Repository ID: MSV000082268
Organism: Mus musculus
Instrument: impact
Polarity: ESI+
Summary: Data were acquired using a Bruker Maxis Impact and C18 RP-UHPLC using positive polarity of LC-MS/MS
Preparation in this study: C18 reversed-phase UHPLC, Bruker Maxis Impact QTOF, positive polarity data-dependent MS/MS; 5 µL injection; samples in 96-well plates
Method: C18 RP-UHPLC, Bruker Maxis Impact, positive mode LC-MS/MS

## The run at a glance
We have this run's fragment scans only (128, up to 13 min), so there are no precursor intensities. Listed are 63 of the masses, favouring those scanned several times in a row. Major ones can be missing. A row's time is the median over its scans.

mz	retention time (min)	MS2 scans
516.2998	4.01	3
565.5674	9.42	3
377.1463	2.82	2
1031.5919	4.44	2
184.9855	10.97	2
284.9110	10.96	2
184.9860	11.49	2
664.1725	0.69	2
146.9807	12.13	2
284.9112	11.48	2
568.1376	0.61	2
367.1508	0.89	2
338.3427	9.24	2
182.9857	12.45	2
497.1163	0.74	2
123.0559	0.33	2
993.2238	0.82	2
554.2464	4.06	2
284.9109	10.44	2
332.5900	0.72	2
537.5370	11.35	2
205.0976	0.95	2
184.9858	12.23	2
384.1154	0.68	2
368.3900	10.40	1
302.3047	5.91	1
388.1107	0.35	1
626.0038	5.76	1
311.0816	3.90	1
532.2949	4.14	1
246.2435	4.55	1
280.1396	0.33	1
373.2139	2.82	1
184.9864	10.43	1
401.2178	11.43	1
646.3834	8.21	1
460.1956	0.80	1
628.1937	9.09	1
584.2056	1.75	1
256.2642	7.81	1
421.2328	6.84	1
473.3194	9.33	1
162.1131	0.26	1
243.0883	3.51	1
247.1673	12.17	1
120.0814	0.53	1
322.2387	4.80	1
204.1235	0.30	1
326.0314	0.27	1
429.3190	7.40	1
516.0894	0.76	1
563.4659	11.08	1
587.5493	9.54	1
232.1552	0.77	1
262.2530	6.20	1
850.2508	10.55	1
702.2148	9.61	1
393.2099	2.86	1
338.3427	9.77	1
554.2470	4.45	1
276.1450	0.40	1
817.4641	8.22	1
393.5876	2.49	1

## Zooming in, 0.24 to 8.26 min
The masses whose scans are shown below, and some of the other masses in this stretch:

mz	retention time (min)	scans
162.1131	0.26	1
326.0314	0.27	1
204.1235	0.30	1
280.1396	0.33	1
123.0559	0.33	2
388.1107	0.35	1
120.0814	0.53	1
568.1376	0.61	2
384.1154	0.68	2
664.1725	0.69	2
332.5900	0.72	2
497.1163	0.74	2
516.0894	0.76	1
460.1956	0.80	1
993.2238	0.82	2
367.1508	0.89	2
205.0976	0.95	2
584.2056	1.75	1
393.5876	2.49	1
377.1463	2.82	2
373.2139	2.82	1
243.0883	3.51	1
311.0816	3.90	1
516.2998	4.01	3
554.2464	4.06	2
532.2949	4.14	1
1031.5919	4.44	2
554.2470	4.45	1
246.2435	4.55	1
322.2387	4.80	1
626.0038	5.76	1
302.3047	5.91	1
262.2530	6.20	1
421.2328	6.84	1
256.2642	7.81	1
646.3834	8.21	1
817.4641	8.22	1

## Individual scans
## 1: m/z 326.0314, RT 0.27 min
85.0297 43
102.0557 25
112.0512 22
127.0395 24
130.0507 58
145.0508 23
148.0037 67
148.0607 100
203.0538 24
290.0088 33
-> Tentative composition C8H17KNO8S+. This ion alone may not settle the call.

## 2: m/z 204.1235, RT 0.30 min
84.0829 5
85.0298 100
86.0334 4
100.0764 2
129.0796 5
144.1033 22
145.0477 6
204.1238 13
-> Losses from the precursor: C2H4O2 to 144.1033. The ion is C9H18NO4+. A better scan would help confirm this.

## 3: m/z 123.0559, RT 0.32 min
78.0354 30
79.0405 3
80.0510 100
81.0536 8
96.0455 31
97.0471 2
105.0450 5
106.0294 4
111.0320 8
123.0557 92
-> Losses from the precursor: HCN to 96.0455, HNCO to 80.0510, CH3NO to 78.0354. Tentative composition C6H7N2O+. A better scan would help confirm this. Much of the strong signal is not assigned to this ion.

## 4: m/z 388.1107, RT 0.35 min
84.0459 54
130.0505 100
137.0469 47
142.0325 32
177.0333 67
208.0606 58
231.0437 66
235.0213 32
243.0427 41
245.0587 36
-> Fragments with one fitting formula: 130.0505 C5H8NO3+. Formula: undetermined. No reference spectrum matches.

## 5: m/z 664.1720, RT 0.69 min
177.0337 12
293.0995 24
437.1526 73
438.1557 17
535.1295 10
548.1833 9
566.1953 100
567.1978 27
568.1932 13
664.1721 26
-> Losses from the precursor: H3PO4 to 566.1953, C5H7NO3 to 535.1295. Formula: undetermined. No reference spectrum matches.

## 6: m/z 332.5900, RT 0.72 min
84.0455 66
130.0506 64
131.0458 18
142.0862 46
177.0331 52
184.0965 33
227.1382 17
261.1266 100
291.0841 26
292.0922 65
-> Fragments with one fitting formula: 130.0506 C5H8NO3+, 84.0455 C4H6NO+. Commonly read as 84.0455 (glutamate or glutamine fragment), though other structures fit. Formula: undetermined. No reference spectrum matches.

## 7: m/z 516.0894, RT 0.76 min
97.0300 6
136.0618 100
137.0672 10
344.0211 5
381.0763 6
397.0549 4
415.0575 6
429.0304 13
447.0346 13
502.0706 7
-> Peaks explained: 447.0346 C10H17N4O12P2+, 344.0211 C11H12N3O6P2+. Tentatively CC(O)C(O)COP(=O)(O)OP(=O)(O)OCC1OC(n2cnc3c(N)ncnc32)C(O)C1O (C14H23N5O12P2, [M+H]+).
Ranked candidates for C14H23N5O12P2 [M+H]+: 0.50 CC(O)C(O)COP(=O)(O)OP(=O)(O)OCC1OC(n2cnc3c(N)ncnc32)C(O)C1O | 0.50 other

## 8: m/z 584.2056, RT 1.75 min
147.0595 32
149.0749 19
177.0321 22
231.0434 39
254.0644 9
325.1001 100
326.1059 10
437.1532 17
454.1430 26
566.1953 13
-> Losses from the precursor: H2O to 566.1953. Tentative composition C21H38N5O10S2+.

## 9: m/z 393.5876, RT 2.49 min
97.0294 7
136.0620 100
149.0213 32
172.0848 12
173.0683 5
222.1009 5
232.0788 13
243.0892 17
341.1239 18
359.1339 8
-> Fragments with one fitting formula: 97.0294 C5H5O2+. Formula: undetermined. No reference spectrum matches.

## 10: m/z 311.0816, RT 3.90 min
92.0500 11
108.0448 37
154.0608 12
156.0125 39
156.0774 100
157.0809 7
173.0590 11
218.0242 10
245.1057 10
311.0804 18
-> Likely Sulfadimethoxine, COc1cc(NS(=O)(=O)c2ccc(N)cc2)nc(OC)n1 (C12H14N4O4S, [M+H]+).
Ranked candidates for C12H14N4O4S [M+H]+: 0.79 Sulfadimethoxine, COc1cc(NS(=O)(=O)c2ccc(N)cc2)nc(OC)n1 | 0.09 sulphamoprine, COc1cc(OC)nc(NS(=O)(=O)c2ccc(N)cc2)n1 | 0.05 Sulfadoxine, COc1ncnc(NS(=O)(=O)c2ccc(N)cc2)c1OC | 0.07 other

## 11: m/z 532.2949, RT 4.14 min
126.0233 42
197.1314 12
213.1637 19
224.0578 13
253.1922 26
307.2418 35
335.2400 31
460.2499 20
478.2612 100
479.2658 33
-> Tentative composition C26H46NO8S+. A better scan would help confirm this.
Ranked candidates for C26H45NO8S [M+H]+: 0.11 CC(CCC(=O)NCCS(=O)(=O)O)C1CCC2C3C(O)CC4C(O)C(O)CCC4(C)C3CC(O)C12C | 0.05 CCC12CCC(O)CC1C(O)C(O)C1C3CCC(C(C)CCC(=O)NCCS(=O)(=O)O)C3C(O)CC12 | 0.84 other

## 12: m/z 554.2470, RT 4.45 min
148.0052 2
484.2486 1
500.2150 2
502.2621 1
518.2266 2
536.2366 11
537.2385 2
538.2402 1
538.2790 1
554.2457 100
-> Losses from the precursor: H2O to 536.2366, 2 H2O to 518.2266, 3 H2O to 500.2150. Formula: undetermined. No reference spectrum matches.

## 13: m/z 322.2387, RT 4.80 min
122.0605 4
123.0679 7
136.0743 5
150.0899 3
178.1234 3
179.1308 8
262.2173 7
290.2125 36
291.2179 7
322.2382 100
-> Losses from the precursor: CH4O to 290.2125, C2H4O2 to 262.2173. Assigned ions: 290.2125 C18H28NO2+, 262.2173 C17H28NO+, 178.1234 C11H16NO+, 122.0605 C7H8NO+. Tentatively methyl 12-(5-hydroxy-6-methyl-2-pyridinyl)dodecanoate, COC(=O)CCCCCCCCCCCc1ccc(O)c(C)n1 or a related isomer (C19H31NO3, [M+H]+).
Ranked candidates for C19H31NO3 [M+H]+: 0.27 methyl 12-(5-hydroxy-6-methyl-2-pyridinyl)dodecanoate, COC(=O)CCCCCCCCCCCc1ccc(O)c(C)n1 | 0.73 other

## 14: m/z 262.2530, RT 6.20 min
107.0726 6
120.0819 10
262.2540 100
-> Tentative composition C18H32N+.

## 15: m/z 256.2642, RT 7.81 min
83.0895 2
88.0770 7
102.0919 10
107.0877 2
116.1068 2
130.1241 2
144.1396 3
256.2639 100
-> C16H34NO+; most likely C16H33NO as [M+H]+. No structure assigned. A better scan would help confirm this.
Ranked candidates for C16H33NO [M+H]+: 0.21 amylamine-C11:0, CCCCCCCCCCC(=O)NCCCCC | 0.10 Palmitamide, CCCCCCCCCCCCCCCC(N)=O | 0.04 N-tetradecylacetamide, CCCCCCCCCCCCCCNC(C)=O | 0.65 other

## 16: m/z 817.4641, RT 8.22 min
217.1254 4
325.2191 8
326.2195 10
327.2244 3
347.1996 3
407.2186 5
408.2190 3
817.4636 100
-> Tentative composition C50H66NaO8+. A better scan would help confirm this.

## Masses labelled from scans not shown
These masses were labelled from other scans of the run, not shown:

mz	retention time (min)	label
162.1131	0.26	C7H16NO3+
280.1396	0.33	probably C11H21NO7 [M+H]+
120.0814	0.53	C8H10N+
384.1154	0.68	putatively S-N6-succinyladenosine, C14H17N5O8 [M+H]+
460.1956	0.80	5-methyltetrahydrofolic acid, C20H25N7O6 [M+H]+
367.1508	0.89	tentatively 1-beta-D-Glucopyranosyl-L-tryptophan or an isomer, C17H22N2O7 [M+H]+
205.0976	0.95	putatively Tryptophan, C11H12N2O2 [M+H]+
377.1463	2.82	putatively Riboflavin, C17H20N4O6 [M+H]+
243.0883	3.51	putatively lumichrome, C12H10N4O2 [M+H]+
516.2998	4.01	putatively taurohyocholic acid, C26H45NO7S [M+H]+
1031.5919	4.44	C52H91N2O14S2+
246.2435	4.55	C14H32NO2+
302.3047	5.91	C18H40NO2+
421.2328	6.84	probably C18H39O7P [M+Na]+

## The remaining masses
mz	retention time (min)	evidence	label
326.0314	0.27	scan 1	tentatively C8H17KNO8S+
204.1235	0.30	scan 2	probably C9H18NO4+
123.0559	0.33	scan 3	tentatively C6H7N2O+ (the spectrum may be mixed)
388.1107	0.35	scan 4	unknown
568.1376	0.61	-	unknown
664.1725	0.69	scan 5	unknown
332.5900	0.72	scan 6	unknown
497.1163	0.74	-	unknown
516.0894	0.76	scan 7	tentatively CC(O)C(O)COP(=O)(O)OP(=O)(O)OCC1OC(n2cnc3c(N)ncnc32)C(O)C1O, C14H23N5O12P2 [M+H]+
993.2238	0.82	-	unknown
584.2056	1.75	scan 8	tentatively C21H38N5O10S2+
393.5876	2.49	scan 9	unknown
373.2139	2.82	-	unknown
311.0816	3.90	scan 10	likely Sulfadimethoxine, C12H14N4O4S [M+H]+, often an added standard
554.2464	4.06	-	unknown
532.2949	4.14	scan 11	tentatively C26H46NO8S+
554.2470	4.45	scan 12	unknown
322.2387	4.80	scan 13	tentatively methyl 12-(5-hydroxy-6-methyl-2-pyridinyl)dodecanoate or an isomer, C19H31NO3 [M+H]+
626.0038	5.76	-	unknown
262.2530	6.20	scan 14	tentatively C18H32N+
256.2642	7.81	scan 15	probably C16H33NO [M+H]+
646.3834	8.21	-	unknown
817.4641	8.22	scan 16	tentatively C50H66NaO8+